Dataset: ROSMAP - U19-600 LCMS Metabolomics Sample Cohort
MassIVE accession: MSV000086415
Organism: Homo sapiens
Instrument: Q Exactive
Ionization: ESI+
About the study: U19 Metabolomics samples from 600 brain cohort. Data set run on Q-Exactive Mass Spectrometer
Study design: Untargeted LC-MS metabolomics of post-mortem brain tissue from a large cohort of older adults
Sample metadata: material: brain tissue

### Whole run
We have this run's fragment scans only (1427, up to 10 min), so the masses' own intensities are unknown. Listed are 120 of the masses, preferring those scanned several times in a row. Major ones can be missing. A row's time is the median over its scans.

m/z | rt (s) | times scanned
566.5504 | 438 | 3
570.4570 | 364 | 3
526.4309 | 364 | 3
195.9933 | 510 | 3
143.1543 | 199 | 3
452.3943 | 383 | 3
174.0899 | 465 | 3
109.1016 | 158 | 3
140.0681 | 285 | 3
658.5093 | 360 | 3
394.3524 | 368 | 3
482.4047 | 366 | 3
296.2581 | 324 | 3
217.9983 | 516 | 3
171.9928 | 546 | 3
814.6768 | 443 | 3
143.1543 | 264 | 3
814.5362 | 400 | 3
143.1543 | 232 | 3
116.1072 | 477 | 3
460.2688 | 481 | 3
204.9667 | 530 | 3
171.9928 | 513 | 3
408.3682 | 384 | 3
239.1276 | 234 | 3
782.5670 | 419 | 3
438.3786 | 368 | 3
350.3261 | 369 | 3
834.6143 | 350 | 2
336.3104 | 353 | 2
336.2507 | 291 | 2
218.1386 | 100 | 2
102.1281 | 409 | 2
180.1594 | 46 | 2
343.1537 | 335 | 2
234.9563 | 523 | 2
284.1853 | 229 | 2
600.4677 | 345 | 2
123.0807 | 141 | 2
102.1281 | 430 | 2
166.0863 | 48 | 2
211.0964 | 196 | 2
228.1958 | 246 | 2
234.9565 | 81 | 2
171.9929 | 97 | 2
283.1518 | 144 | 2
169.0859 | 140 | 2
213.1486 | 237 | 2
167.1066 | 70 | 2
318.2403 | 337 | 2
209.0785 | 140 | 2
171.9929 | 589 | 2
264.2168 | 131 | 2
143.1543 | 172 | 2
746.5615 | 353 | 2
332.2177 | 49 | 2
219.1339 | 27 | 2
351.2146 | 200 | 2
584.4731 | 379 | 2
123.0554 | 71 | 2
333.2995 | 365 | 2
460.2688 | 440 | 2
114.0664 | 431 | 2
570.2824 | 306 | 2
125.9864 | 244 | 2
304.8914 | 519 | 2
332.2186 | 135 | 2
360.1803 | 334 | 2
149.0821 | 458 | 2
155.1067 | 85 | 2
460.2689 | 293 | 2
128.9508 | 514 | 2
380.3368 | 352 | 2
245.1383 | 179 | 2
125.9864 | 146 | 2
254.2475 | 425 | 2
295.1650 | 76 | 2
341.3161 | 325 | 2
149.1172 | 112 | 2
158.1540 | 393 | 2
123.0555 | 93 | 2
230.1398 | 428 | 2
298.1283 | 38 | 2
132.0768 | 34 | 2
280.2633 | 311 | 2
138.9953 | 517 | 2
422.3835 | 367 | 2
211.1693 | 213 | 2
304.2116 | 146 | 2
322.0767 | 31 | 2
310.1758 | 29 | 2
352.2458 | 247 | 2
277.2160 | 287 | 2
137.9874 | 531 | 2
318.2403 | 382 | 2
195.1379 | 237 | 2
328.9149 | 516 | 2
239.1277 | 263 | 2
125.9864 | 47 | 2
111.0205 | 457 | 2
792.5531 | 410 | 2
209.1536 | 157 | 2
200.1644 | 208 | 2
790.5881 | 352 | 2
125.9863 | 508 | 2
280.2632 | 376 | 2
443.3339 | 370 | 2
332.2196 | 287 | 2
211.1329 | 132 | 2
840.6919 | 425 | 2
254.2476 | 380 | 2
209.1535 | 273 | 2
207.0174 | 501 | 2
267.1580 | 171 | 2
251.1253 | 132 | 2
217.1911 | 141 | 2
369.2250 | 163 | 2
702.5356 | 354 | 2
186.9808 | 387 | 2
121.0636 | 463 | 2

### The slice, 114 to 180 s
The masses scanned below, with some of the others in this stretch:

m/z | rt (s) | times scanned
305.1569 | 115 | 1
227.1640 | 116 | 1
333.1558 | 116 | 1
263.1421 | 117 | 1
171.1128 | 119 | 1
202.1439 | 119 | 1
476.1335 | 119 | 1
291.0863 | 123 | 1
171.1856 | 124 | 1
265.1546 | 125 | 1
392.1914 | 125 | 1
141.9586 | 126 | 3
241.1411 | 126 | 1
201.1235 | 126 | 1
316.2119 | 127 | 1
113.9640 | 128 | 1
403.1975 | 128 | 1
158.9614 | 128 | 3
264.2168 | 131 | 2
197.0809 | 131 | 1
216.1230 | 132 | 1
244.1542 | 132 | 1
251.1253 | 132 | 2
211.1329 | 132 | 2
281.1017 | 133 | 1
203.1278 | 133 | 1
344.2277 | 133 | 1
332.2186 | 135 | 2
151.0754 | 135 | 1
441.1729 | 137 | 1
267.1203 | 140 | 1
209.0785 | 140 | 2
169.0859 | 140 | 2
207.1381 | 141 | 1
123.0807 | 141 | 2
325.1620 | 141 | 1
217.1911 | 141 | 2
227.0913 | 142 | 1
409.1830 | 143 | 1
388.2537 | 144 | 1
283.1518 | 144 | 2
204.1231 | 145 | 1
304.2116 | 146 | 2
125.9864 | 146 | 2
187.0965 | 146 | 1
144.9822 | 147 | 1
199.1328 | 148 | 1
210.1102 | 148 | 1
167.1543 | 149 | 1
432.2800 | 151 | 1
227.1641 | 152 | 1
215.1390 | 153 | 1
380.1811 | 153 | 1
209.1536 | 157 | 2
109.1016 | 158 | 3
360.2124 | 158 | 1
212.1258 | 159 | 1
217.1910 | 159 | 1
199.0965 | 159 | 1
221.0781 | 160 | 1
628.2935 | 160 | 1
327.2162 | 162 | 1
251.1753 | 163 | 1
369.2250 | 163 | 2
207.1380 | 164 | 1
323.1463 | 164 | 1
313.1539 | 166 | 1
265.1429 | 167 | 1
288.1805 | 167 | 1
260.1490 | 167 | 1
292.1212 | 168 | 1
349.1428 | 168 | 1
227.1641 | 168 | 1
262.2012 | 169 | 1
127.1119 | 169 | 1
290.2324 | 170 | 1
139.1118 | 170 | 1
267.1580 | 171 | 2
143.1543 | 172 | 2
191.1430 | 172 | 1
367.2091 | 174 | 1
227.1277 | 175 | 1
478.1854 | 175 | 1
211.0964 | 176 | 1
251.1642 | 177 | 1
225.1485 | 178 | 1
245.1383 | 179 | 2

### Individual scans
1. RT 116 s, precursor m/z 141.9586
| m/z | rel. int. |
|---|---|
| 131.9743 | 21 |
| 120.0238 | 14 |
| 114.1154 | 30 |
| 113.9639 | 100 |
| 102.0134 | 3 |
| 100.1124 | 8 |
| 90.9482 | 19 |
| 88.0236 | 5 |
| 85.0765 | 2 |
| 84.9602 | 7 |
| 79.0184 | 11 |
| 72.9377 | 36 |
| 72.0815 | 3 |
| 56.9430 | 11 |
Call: Likely inorganic or metal-containing ion.

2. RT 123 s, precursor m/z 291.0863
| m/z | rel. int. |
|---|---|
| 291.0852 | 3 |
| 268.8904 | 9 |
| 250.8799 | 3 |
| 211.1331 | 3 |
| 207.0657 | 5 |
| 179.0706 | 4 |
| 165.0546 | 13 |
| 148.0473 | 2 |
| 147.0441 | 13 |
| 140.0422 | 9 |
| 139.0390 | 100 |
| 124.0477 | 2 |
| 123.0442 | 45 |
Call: Level 2: epicatechin | C15H14O6 | [M+H]+ | Oc1cc(O)c2c(c1)OC(c1ccc(O)c(O)c1)C(O)C2 The spectrum does not separate it from 3`,4,4`,5,7-Pentahydroxyflavan (Oc1cc(O)c2c(c1)OC(c1ccc(O)c(O)c1)CC2O).
Peak assignments: m/z 123.0442 C7H7O2+; m/z 139.0390 C7H7O3+; m/z 147.0441 C9H7O2+; m/z 165.0546 C9H9O3+; m/z 179.0706 C10H11O3+; m/z 207.0657 C11H11O4+; m/z 291.0852 C15H15O6+ (precursor)

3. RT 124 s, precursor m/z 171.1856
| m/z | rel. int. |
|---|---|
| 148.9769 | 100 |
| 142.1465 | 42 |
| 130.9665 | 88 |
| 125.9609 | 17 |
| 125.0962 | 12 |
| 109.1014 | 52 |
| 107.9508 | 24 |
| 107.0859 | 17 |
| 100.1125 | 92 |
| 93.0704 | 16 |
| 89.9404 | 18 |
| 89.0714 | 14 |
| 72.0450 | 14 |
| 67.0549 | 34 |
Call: C10H23N2+; most likely C10H22N2 as [M+H]+. No structure assigned. Much of the strong signal is not assigned to this ion.

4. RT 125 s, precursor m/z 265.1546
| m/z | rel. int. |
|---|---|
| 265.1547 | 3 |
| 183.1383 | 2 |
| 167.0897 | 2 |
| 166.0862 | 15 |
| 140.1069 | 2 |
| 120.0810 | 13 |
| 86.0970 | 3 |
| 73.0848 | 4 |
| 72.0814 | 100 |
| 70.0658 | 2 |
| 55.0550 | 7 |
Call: [M+H]+, C14H20N2O3, CC(C)C(N)C(=O)NC(Cc1ccccc1)C(=O)O, Valylphenylalanine [level 2].
Peak assignments: m/z 55.0550 C4H7+; m/z 70.0658 C4H8N+; m/z 72.0814 C4H10N+ valine immonium; m/z 86.0970 C5H12N+; m/z 120.0810 C8H10N+ phenylalanine immonium; m/z 166.0862 C9H12NO2+ (*NC(Cc1ccccc1)C(=O)O); m/z 265.1547 C14H21N2O3+ (precursor)

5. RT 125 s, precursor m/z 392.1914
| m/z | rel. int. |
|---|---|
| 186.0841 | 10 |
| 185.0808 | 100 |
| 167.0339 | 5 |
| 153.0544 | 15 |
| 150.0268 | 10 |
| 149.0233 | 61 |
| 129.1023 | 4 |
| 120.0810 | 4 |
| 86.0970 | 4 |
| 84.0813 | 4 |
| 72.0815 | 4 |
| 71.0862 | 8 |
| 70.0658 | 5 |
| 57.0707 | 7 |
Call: C17H30NO9+; most likely C17H26O9 as [M+NH4]+. No structure assigned.
Peak assignments: m/z 57.0707 C4H9+; m/z 71.0862 C5H11+; m/z 149.0233 C8H5O3+; m/z 153.0544 C8H9O3+; m/z 167.0339 C8H7O4+; m/z 185.0808 C9H13O4+

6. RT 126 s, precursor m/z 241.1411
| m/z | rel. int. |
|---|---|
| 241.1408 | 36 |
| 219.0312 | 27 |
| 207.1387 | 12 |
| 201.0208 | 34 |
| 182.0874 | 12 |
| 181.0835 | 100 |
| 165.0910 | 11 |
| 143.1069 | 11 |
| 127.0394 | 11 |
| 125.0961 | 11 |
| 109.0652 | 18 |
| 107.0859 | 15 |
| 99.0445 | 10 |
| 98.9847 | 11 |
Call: Ion formula probably C11H22NaO4+. A better scan would help confirm this.
Peak assignments: m/z 99.0445 C5H7O2+; m/z 107.0859 C8H11+; m/z 109.0652 C7H9O+; m/z 125.0961 C8H13O+; m/z 143.1069 C8H15O2+; m/z 181.0835 C8H14NaO3+; m/z 241.1408 C11H22NaO4+ (precursor)

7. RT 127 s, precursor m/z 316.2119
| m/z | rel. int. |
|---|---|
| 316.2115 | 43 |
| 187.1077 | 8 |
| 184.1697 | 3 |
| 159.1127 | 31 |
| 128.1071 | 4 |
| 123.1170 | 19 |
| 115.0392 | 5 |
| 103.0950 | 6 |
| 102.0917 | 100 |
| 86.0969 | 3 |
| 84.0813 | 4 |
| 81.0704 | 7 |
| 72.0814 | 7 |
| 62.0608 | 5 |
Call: Ion formula probably C16H30NO5+. A better scan would help confirm this.
Peak assignments: m/z 62.0608 C2H8NO+; m/z 72.0814 C4H10N+; m/z 81.0704 C6H9+; m/z 84.0813 C5H10N+; m/z 102.0917 C5H12NO+; m/z 115.0392 C5H7O3+; m/z 123.1170 C9H15+; m/z 316.2115 C16H30NO5+ (precursor)

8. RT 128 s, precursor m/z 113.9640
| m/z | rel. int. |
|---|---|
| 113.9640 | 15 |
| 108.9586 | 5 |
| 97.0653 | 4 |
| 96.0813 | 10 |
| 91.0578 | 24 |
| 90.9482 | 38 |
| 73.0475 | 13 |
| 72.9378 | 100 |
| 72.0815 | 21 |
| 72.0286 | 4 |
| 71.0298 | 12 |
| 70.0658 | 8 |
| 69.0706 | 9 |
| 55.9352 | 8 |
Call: Probably not a sample metabolite as such: iron adduct ion, FeC2H4NO+.

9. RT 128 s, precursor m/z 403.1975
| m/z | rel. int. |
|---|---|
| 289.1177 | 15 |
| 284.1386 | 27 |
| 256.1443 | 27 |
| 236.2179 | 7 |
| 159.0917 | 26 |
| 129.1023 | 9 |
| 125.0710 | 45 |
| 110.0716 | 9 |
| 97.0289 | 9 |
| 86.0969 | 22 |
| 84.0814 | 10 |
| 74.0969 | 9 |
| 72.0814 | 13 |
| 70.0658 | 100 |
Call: [M+H]+ of C20H26N4O5; probably CC(O)C(NC(=O)C(Cc1c[nH]c2ccccc12)NC(=O)C1CCCN1)C(=O)O or a near isomer. Likely class: Carboxylic acids and derivatives.
Peak assignments: m/z 70.0658 C4H8N+; m/z 72.0814 C4H10N+; m/z 74.0969 C4H12N+; m/z 84.0814 C5H10N+; m/z 86.0969 C5H12N+; m/z 97.0289 C5H5O2+; m/z 110.0716 C5H8N3+; m/z 125.0710 C6H9N2O+; m/z 129.1023 C6H13N2O+; m/z 159.0917 C10H11N2+; m/z 256.1443 C15H18N3O+

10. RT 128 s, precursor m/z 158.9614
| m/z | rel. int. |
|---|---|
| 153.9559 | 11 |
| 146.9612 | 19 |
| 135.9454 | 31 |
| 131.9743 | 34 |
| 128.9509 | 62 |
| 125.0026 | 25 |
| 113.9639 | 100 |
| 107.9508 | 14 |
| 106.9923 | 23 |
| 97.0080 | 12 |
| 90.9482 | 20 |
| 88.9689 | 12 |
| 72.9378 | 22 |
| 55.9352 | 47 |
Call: Likely salt cluster ion.

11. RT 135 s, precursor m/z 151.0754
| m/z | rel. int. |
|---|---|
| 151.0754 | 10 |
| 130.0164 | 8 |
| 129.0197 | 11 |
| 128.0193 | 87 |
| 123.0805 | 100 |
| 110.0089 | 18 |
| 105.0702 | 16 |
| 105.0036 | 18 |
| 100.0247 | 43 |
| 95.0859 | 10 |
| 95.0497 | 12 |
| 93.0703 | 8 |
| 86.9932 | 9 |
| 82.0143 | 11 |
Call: Ion formula C9H11O2+; adduct and structure open. Much of the strong signal is not assigned to this ion.

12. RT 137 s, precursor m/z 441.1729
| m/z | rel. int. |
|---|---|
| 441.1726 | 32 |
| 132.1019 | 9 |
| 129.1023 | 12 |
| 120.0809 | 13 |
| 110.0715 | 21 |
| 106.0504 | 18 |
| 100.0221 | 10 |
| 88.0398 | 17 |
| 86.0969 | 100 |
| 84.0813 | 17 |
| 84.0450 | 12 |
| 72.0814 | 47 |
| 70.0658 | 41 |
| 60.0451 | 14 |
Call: Small ions: 132.1019 C6H14NO2+, 129.1023 C6H13N2O+, 120.0809 C8H10N+, 110.0715 C5H8N3+, 106.0504 C3H8NO3+, 88.0398 C3H6NO2+, 86.0969 C5H12N+, 84.0813 C5H10N+, 84.0450 C4H6NO+. Possible markers: 110.0715 (histidine immonium), 86.0969 (leucine or isoleucine immonium), 84.0813 (lysine or pipecolate immonium). No confident formula. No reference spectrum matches.

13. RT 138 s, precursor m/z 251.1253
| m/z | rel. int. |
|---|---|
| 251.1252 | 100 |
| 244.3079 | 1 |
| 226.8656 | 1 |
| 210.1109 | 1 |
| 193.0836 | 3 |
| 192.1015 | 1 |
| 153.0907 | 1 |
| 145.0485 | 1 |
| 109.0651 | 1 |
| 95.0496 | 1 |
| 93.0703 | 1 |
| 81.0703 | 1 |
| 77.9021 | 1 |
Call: Ion formula probably C12H20NaO4+.
Peak assignments: m/z 81.0703 C6H9+; m/z 93.0703 C7H9+; m/z 95.0496 C6H7O+; m/z 109.0651 C7H9O+; m/z 153.0907 C9H13O2+; m/z 193.0836 C9H14NaO3+; m/z 251.1252 C12H20NaO4+ (precursor)

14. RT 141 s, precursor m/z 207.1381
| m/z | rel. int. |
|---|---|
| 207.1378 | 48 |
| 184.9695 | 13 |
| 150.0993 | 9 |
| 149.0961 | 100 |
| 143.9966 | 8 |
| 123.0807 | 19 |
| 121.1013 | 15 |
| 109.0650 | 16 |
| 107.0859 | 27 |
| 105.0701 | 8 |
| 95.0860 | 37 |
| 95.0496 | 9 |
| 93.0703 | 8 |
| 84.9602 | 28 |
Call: C13H19O2+; most likely C13H18O2 as [M+H]+. No structure assigned.
Chance of each structure for C13H18O2 [M+H]+: 7% 3,5,5-trimethyl-4-[(E)-3-oxobut-1-enyl]cyclohex-3-en-1-one, CC(=O)C=CC1=C(C)CC(=O)CC1(C)C; 3% 4-Oxo-b-ionone, CC(=O)C=CC1=C(C)C(=O)CCC1(C)C; 90% not listed
Peak assignments: m/z 93.0703 C7H9+; m/z 95.0496 C6H7O+; m/z 95.0860 C7H11+; m/z 105.0701 C8H9+; m/z 107.0859 C8H11+; m/z 109.0650 C7H9O+; m/z 121.1013 C9H13+; m/z 123.0807 C8H11O+; m/z 149.0961 C10H13O+; m/z 207.1378 C13H19O2+ (precursor)

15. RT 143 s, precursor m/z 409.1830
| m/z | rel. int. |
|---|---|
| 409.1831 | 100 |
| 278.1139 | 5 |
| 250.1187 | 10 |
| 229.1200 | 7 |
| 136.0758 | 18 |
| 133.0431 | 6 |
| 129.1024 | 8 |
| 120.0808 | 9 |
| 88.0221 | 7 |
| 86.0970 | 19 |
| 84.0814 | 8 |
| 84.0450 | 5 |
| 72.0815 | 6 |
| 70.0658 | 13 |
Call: Neutral losses: C6H12O6 to 229.1200. Small ions: 136.0758 C8H10NO+, 129.1024 C6H13N2O+, 120.0808 C8H10N+, 86.0970 C5H12N+, 84.0814 C5H10N+. Possible markers: 136.0758 (tyrosine immonium), 120.0808 (phenylalanine immonium), 86.0970 (leucine or isoleucine immonium). No confident formula. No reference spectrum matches.

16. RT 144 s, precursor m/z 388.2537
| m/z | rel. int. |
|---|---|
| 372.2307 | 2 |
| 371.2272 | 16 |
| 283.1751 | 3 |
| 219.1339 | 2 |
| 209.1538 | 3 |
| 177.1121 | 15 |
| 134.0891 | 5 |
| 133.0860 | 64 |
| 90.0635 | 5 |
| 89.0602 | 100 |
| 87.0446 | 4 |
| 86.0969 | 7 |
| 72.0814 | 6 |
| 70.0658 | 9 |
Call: Likely Octaethylene glycol, OCCOCCOCCOCCOCCOCCOCCOCCO (C16H34O9, [M+NH4]+).
Chance of each structure for C16H34O9 [M+NH4]+: 89% Octaethylene glycol, OCCOCCOCCOCCOCCOCCOCCOCCO; 11% not listed
Peak assignments: m/z 89.0602 C4H9O2+ (*CCOCCO); m/z 133.0860 C6H13O3+ (*CCOCCOCCO); m/z 177.1121 C8H17O4+ (*CCOCCOCCOCCO); m/z 371.2272 C16H35O9+

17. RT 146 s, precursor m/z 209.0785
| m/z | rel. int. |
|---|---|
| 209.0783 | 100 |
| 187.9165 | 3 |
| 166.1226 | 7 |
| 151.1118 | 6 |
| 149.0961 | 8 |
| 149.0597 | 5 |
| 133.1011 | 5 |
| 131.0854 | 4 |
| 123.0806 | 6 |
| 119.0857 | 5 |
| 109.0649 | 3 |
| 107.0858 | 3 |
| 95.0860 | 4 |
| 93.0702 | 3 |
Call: Small ions: 123.0806 C8H11O+, 109.0649 C7H9O+, 107.0858 C8H11+, 95.0860 C7H11+, 93.0702 C7H9+. No confident formula. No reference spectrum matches.

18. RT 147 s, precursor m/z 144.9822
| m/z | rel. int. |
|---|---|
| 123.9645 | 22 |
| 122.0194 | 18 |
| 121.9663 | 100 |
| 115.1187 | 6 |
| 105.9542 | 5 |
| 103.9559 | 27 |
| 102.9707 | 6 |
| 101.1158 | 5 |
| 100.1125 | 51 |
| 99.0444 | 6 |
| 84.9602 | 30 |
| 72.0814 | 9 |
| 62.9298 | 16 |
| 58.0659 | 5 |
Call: Likely inorganic or metal-containing ion. A better scan would help confirm this.

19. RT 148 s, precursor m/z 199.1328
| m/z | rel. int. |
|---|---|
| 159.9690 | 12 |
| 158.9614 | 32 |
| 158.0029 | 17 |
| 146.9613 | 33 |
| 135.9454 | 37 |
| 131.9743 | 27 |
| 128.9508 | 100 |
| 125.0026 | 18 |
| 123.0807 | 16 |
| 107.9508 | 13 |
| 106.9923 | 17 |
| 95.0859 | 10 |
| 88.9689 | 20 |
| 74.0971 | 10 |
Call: Ion formula probably C11H19O3+. A better scan would help confirm this. Much of the strong signal is not assigned to this ion.

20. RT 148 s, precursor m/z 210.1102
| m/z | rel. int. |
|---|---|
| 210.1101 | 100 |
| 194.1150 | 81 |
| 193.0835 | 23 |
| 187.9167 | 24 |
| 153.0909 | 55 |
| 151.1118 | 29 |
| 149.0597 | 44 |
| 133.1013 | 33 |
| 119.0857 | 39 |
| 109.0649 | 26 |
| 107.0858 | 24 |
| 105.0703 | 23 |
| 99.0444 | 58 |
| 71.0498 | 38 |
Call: Ion formula probably C9H17NNaO3+. Another ion of the same compound would help confirm this.
Peak assignments: m/z 71.0498 C4H7O+; m/z 99.0444 C5H7O2+; m/z 105.0703 C8H9+; m/z 107.0858 C8H11+; m/z 109.0649 C7H9O+; m/z 119.0857 C9H11+; m/z 153.0909 C9H13O2+; m/z 193.0835 C9H14NaO3+; m/z 210.1101 C9H17NNaO3+ (precursor)

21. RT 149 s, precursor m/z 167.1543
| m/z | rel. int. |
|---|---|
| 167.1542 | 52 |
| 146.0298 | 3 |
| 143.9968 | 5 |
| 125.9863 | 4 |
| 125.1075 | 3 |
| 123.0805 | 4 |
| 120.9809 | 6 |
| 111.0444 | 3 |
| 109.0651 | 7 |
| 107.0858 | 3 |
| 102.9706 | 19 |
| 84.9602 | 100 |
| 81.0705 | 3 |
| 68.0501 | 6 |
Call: Ion formula C10H19N2+; adduct and structure open. Another ion of the same compound would help confirm this. Much of the strong signal is not assigned to this ion.

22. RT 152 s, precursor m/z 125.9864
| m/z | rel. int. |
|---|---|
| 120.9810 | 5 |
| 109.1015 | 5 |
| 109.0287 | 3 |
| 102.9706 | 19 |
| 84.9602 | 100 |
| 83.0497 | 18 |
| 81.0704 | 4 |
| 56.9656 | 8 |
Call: Probably not a sample metabolite as such: calcium adduct ion, CaC3H4NO2+.

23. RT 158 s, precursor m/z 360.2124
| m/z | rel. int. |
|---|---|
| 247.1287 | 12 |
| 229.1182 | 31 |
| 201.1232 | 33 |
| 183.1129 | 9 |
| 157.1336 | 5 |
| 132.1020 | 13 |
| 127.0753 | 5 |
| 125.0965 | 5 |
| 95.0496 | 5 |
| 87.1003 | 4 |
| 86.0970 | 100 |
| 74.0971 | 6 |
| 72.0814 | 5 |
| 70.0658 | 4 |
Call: C16H30N3O6+; most likely C16H29N3O6 as [M+H]+. No structure assigned.
Chance of each structure for C16H29N3O6 [M+H]+: 13% Ile-Asp-Ile, CCC(C)C(N)C(=O)NC(CC(=O)O)C(=O)NC(C(=O)O)C(C)CC; 8% Leu-Asp-Ile, CCC(C)C(NC(=O)C(CC(=O)O)NC(=O)C(N)CC(C)C)C(=O)O; 6% Ile-Asp-Leu, CCC(C)C(N)C(=O)NC(CC(=O)O)C(=O)NC(CC(C)C)C(=O)O; 6% Leu-Asp-Leu, CC(C)CC(N)C(=O)NC(CC(=O)O)C(=O)NC(CC(C)C)C(=O)O; 67% not listed
Peak assignments: m/z 70.0658 C4H8N+; m/z 72.0814 C4H10N+; m/z 74.0971 C4H12N+; m/z 86.0970 C5H12N+; m/z 95.0496 C6H7O+; m/z 125.0965 C8H13O+; m/z 127.0753 C7H11O2+; m/z 132.1020 C6H14NO2+; m/z 157.1336 C8H17N2O+; m/z 183.1129 C9H15N2O2+; m/z 201.1232 C9H17N2O3+; m/z 229.1182 C10H17N2O4+; m/z 247.1287 C10H19N2O5+

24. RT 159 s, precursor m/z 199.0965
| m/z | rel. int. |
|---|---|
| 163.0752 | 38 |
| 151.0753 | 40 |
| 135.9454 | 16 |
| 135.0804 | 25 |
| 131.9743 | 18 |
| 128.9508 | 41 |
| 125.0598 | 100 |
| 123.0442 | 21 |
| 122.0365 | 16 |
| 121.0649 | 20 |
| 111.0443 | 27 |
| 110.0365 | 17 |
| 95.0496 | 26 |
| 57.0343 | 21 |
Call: Tentatively Guaifenesin, COc1ccccc1OCC(O)CO (C10H14O4, [M+H]+).
Chance of each structure for C10H14O4 [M+H]+: 65% Guaifenesin, COc1ccccc1OCC(O)CO; 4% 1-(2-methoxyphenoxy)propane-1,1-diol, CCC(O)(O)Oc1ccccc1OC; 4% 1-(2-methoxyphenoxy)propane-1,2-diol, COc1ccccc1OC(O)C(C)O; 27% not listed
Peak assignments: m/z 57.0343 C3H5O+; m/z 95.0496 C6H7O+; m/z 110.0365 C6H6O2+•; m/z 111.0443 C6H7O2+; m/z 121.0649 C8H9O+; m/z 122.0365 C7H6O2+•; m/z 123.0442 C7H7O2+; m/z 125.0598 C7H9O2+; m/z 135.0804 C9H11O+; m/z 151.0753 C9H11O2+; m/z 163.0752 C10H11O2+

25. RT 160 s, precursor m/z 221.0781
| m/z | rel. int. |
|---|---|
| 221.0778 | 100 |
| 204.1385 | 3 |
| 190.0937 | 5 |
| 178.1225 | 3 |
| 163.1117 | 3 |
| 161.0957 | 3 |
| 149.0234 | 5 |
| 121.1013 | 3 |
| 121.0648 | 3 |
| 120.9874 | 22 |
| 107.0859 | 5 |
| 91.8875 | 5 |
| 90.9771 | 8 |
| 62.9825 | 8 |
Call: Elutes with scan 24, and the two masses fit one molecule, C10H14O4, as [M+H]+ there and [M+Na]+ here. The ion is then C10H14NaO4+.

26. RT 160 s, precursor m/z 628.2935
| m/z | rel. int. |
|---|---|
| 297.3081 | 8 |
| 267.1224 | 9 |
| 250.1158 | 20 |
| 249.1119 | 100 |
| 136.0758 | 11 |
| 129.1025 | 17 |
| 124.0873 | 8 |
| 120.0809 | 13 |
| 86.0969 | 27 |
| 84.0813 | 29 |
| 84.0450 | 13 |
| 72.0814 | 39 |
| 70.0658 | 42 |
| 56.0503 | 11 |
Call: Ion formula probably C26H50N3O10S2+. Another ion of the same compound would help confirm this.
Peak assignments: m/z 56.0503 C3H6N+; m/z 70.0658 C4H8N+; m/z 72.0814 C4H10N+; m/z 84.0450 C4H6NO+; m/z 84.0813 C5H10N+; m/z 86.0969 C5H12N+; m/z 120.0809 C8H10N+; m/z 124.0873 C6H10N3+; m/z 129.1025 C6H13N2O+; m/z 136.0758 C8H10NO+; m/z 249.1119 C14H17O4+; m/z 267.1224 C14H19O5+

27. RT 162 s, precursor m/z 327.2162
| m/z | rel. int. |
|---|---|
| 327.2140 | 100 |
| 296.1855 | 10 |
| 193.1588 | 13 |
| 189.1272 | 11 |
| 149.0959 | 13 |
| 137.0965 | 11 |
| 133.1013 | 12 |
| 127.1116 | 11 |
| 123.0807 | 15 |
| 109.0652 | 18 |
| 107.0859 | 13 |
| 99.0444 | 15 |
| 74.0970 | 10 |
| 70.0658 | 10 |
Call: Small ions: 149.0959 C10H13O+, 137.0965 C9H13O+, 133.1013 C10H13+, 127.1116 C8H15O+, 123.0807 C8H11O+, 109.0652 C7H9O+, 107.0859 C8H11+, 99.0444 C5H7O2+, 74.0970 C4H12N+. No confident formula. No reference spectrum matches.

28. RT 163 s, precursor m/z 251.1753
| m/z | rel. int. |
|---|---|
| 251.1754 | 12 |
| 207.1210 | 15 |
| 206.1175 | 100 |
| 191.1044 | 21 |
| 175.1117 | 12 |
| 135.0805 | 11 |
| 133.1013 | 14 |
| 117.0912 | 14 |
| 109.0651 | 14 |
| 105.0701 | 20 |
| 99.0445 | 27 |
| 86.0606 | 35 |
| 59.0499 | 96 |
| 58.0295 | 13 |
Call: Tentatively rivastigmine, CCN(C)C(=O)Oc1cccc(C(C)N(C)C)c1 (C14H22N2O2, [M+H]+).
Chance of each structure for C14H22N2O2 [M+H]+: 56% rivastigmine, CCN(C)C(=O)Oc1cccc(C(C)N(C)C)c1; 44% not listed
Peak assignments: m/z 58.0295 C2H4NO+; m/z 59.0499 C3H7O+; m/z 86.0606 C4H8NO+; m/z 99.0445 C5H7O2+; m/z 105.0701 C8H9+; m/z 109.0651 C7H9O+; m/z 117.0912 C6H13O2+; m/z 133.1013 C10H13+; m/z 135.0805 C9H11O+; m/z 175.1117 C12H15O+; m/z 206.1175 C12H16NO2+; m/z 251.1754 C14H23N2O2+ (precursor)

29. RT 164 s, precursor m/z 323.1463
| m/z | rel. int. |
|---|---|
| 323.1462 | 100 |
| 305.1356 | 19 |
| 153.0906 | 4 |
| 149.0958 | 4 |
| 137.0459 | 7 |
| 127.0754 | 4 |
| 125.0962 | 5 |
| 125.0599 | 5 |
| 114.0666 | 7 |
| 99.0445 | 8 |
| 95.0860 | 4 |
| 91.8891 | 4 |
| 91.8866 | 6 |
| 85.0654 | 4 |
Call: Neutral losses: H2O to 305.1356. Candidate ion formulas, none certain: C13H19N6O4+, score 0.82. If right, neutral C13H18N6O4, [M+H]+. Assuming C13H19N6O4+: assigned product ions: 305.1356 C13H17N6O3+, 153.0906 C9H13O2+, 137.0459 C5H5N4O+, 127.0754 C7H11O2+, 125.0962 C8H13O+, 125.0599 C7H9O2+, 114.0666 C4H8N3O+, 99.0445 C5H7O2+, 95.0860 C7H11+, 85.0654 C5H9O+. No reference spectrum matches.

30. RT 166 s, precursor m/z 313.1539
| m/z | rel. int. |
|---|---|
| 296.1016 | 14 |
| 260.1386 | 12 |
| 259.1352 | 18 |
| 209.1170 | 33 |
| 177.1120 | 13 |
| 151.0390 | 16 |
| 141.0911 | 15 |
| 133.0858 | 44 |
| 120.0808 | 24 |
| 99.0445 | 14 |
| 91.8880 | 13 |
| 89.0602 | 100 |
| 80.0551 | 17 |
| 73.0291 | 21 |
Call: [M+H]+ of C18H20N2O3; probably Phe-Phe, NC(Cc1ccccc1)C(=O)NC(Cc1ccccc1)C(=O)O or a near isomer. Likely class: Carboxylic acids and derivatives. A better scan would help confirm this.
Peak assignments: m/z 73.0291 C3H5O2+; m/z 99.0445 C5H7O2+; m/z 120.0808 C8H10N+; m/z 141.0911 C8H13O2+; m/z 151.0390 C8H7O3+; m/z 209.1170 C12H17O3+

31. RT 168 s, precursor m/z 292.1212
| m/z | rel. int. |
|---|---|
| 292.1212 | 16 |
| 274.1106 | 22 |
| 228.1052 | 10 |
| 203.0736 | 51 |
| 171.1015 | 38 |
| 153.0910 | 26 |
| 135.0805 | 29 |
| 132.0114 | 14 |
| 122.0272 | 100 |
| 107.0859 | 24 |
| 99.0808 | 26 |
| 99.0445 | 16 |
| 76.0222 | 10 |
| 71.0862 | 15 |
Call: C12H22NO5S+; most likely C12H21NO5S as [M+H]+. No structure assigned.
Peak assignments: m/z 71.0862 C5H11+; m/z 76.0222 C2H6NS+; m/z 99.0445 C5H7O2+; m/z 99.0808 C6H11O+; m/z 107.0859 C8H11+; m/z 122.0272 C3H8NO2S+; m/z 132.0114 C4H6NO2S+; m/z 135.0805 C9H11O+; m/z 153.0910 C9H13O2+; m/z 171.1015 C9H15O3+; m/z 203.0736 C9H15O3S+; m/z 228.1052 C11H18NO2S+; m/z 274.1106 C12H20NO4S+; m/z 292.1212 C12H22NO5S+ (precursor)

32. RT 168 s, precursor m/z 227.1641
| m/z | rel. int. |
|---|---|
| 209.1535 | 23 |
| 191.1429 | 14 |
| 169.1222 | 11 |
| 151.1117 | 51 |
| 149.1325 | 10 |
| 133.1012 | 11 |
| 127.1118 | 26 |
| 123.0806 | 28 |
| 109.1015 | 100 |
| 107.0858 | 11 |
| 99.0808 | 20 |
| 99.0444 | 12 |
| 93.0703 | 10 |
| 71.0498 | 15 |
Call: Ion formula C13H23O3+; adduct and structure open.
Peak assignments: m/z 71.0498 C4H7O+; m/z 93.0703 C7H9+; m/z 99.0444 C5H7O2+; m/z 99.0808 C6H11O+; m/z 107.0858 C8H11+; m/z 109.1015 C8H13+; m/z 123.0806 C8H11O+; m/z 127.1118 C8H15O+; m/z 133.1012 C10H13+; m/z 149.1325 C11H17+; m/z 151.1117 C10H15O+; m/z 169.1222 C10H17O2+; m/z 191.1429 C13H19O+; m/z 209.1535 C13H21O2+

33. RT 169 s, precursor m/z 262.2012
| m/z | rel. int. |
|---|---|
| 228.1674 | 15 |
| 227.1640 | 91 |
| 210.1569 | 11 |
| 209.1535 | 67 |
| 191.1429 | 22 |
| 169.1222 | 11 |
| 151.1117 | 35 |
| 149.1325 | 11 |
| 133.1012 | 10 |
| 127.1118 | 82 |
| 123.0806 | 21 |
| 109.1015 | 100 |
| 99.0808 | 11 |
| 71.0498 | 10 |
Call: C13H28NO4+; most likely C13H24O4 as [M+NH4]+. No structure assigned.
Chance of each structure for C13H24O4 [M+NH4]+: 11% CC(=O)CCC(O)C1(C)CCC(C(C)(C)O)O1; 89% not listed
Peak assignments: m/z 71.0498 C4H7O+; m/z 99.0808 C6H11O+; m/z 109.1015 C8H13+; m/z 123.0806 C8H11O+; m/z 127.1118 C8H15O+; m/z 133.1012 C10H13+; m/z 149.1325 C11H17+; m/z 151.1117 C10H15O+; m/z 169.1222 C10H17O2+; m/z 191.1429 C13H19O+; m/z 209.1535 C13H21O2+; m/z 227.1640 C13H23O3+

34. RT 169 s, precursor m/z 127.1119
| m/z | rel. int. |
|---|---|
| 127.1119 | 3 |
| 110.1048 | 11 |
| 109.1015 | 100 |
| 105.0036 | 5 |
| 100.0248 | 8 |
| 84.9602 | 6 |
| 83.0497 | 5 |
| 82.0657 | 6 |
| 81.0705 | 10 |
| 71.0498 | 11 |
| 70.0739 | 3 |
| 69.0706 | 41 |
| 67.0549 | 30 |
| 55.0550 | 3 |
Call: Ion formula C8H15O+; adduct and structure open.
Chance of each structure for C8H14O [M+H]+: 17% sulcatone, CC(=O)CCC=C(C)C; 5% 5-Octen-2-one, CCC=CCCC(C)=O; 5% 5-Methyl-5-hepten-2-one, CC=C(C)CCC(C)=O; 73% not listed
Peak assignments: m/z 67.0549 C5H7+; m/z 69.0706 C5H9+; m/z 71.0498 C4H7O+; m/z 81.0705 C6H9+; m/z 83.0497 C5H7O+; m/z 109.1015 C8H13+; m/z 127.1119 C8H15O+ (precursor)

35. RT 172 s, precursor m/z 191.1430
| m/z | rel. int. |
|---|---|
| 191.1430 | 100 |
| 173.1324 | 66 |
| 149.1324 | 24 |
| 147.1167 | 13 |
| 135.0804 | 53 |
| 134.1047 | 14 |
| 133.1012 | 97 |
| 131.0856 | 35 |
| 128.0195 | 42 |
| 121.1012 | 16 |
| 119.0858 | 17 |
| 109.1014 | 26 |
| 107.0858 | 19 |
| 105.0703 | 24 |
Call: Ion formula C13H19O+; adduct and structure open.
Peak assignments: m/z 105.0703 C8H9+; m/z 107.0858 C8H11+; m/z 109.1014 C8H13+; m/z 119.0858 C9H11+; m/z 121.1012 C9H13+; m/z 131.0856 C10H11+; m/z 133.1012 C10H13+; m/z 135.0804 C9H11O+; m/z 147.1167 C11H15+; m/z 149.1324 C11H17+; m/z 173.1324 C13H17+; m/z 191.1430 C13H19O+ (precursor)

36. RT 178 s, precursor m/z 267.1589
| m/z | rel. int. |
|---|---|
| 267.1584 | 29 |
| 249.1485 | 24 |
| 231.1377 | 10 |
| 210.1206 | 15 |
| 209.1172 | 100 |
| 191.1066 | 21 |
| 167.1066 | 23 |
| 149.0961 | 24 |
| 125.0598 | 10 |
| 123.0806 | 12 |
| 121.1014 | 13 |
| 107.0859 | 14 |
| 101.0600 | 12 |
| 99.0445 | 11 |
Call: Ion formula C15H23O4+; adduct and structure open.
Peak assignments: m/z 99.0445 C5H7O2+; m/z 101.0600 C5H9O2+; m/z 107.0859 C8H11+; m/z 121.1014 C9H13+; m/z 123.0806 C8H11O+; m/z 125.0598 C7H9O2+; m/z 149.0961 C10H13O+; m/z 167.1066 C10H15O2+; m/z 191.1066 C12H15O2+; m/z 209.1172 C12H17O3+; m/z 231.1377 C15H19O2+; m/z 249.1485 C15H21O3+; m/z 267.1584 C15H23O4+ (precursor)

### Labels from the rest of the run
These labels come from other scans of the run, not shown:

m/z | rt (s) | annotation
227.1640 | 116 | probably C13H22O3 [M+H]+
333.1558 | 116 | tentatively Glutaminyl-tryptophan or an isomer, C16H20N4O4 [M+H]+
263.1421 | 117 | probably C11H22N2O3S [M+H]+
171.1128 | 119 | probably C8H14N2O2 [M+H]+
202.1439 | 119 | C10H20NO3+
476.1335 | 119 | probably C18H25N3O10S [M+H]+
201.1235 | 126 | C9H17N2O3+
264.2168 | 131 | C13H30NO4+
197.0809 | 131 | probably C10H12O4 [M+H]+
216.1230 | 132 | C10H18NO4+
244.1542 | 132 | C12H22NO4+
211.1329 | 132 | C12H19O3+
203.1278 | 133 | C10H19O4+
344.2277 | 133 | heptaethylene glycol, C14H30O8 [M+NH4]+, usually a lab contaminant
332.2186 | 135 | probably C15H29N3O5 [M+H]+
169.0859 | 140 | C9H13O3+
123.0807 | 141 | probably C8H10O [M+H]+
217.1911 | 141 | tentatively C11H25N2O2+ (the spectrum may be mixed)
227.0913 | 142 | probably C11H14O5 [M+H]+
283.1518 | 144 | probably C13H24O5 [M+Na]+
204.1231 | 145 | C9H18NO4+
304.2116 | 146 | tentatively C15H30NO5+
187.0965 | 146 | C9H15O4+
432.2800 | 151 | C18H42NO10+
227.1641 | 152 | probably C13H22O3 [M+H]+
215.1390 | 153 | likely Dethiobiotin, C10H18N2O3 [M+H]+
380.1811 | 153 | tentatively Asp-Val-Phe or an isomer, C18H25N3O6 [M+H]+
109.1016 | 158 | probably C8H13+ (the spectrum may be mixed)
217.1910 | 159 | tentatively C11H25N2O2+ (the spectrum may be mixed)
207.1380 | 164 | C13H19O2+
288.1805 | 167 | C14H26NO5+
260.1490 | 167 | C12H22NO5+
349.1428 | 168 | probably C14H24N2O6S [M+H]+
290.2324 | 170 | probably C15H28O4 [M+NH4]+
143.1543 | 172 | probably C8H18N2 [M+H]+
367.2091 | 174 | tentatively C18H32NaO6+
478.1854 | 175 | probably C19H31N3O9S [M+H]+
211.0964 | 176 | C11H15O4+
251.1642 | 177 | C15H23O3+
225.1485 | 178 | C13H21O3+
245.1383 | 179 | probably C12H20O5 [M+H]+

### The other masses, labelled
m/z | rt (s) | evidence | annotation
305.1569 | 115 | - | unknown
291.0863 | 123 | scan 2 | putatively epicatechin or an isomer, C15H14O6 [M+H]+
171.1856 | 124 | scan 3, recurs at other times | probably C10H22N2 [M+H]+ (the spectrum may be mixed) (perhaps background, or a peak's tail)
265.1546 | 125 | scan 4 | putatively Valylphenylalanine, C14H20N2O3 [M+H]+
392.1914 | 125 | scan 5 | probably C17H26O9 [M+NH4]+
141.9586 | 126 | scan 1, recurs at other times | probably an inorganic or metal-containing ion (perhaps background, or a peak's tail)
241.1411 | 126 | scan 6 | tentatively C11H22NaO4+
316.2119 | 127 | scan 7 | tentatively C16H30NO5+
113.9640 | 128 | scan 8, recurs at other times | probably an iron adduct ion (perhaps background, or a peak's tail)
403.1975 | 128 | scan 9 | likely CC(O)C(NC(=O)C(Cc1c[nH]c2ccccc12)NC(=O)C1CCCN1)C(=O)O or an isomer, C20H26N4O5 [M+H]+
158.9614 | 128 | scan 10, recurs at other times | probably a salt cluster ion (perhaps background, or a peak's tail)
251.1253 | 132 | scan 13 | tentatively C12H20NaO4+
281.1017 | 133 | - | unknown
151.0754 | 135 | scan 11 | probably C9H11O2+ (the spectrum may be mixed)
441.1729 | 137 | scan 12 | unknown
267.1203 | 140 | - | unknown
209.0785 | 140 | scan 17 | unknown
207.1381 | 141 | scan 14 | probably C13H18O2 [M+H]+
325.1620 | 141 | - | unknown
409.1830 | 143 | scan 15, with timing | probably [M+K]+ of the molecule that gives 388.2537 (likely Octaethylene glycol), usually a lab contaminant
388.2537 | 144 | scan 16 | likely Octaethylene glycol, C16H34O9 [M+NH4]+, usually a lab contaminant
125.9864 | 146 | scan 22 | probably a calcium adduct ion
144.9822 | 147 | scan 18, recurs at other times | probably an inorganic or metal-containing ion (perhaps background, or a peak's tail)
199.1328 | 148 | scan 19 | tentatively C11H19O3+ (the spectrum may be mixed)
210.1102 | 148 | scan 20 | tentatively C9H17NNaO3+
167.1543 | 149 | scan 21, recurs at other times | probably C10H19N2+ (the spectrum may be mixed) (perhaps background, or a peak's tail)
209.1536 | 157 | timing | probably [M+H-H2O]+ of the molecule that gives 227.1641 (C13H22O3)
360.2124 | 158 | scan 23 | probably C16H29N3O6 [M+H]+
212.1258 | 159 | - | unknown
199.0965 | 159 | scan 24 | tentatively Guaifenesin, C10H14O4 [M+H]+
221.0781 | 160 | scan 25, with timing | probably [M+Na]+ of the molecule that gives 199.0965 (tentatively Guaifenesin)
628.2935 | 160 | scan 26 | tentatively C26H50N3O10S2+
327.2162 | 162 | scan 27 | unknown
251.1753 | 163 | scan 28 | tentatively rivastigmine, C14H22N2O2 [M+H]+
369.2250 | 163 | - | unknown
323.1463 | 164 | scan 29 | unknown
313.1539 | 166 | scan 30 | likely Phe-Phe or an isomer, C18H20N2O3 [M+H]+
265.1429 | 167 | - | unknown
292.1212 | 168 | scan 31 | probably C12H21NO5S [M+H]+
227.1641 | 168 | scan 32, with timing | probably [M+H-H2O]+ of the molecule that gives 262.2012 (C13H24O4)
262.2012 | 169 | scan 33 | probably C13H24O4 [M+NH4]+
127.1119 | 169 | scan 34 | C8H15O+
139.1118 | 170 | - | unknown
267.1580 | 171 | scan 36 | C15H23O4+
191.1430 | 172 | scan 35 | C13H19O+
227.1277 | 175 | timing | probably [M+H-H2O]+ of the molecule that gives 245.1383 (C12H20O5)

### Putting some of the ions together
- At 144 s, 2 masses probably come from one molecule, likely Octaethylene glycol (C16H34O9), usually a lab contaminant: 388.2537 [M+NH4]+ and 409.1830 [M+K]+.
- At 152 s, 2 masses probably come from one molecule, C13H22O3: 227.1641 [M+H]+ and 209.1536 [M+H-H2O]+.
- At 159 s, 2 masses probably come from one molecule, tentatively Guaifenesin (C10H14O4): 199.0965 [M+H]+ and 221.0781 [M+Na]+.
- At 169 s, 2 masses probably come from one molecule, C13H24O4: 262.2012 [M+NH4]+ and 227.1641 [M+H-H2O]+.
- At 179 s, 2 masses probably come from one molecule, C12H20O5: 245.1383 [M+H]+ and 227.1277 [M+H-H2O]+.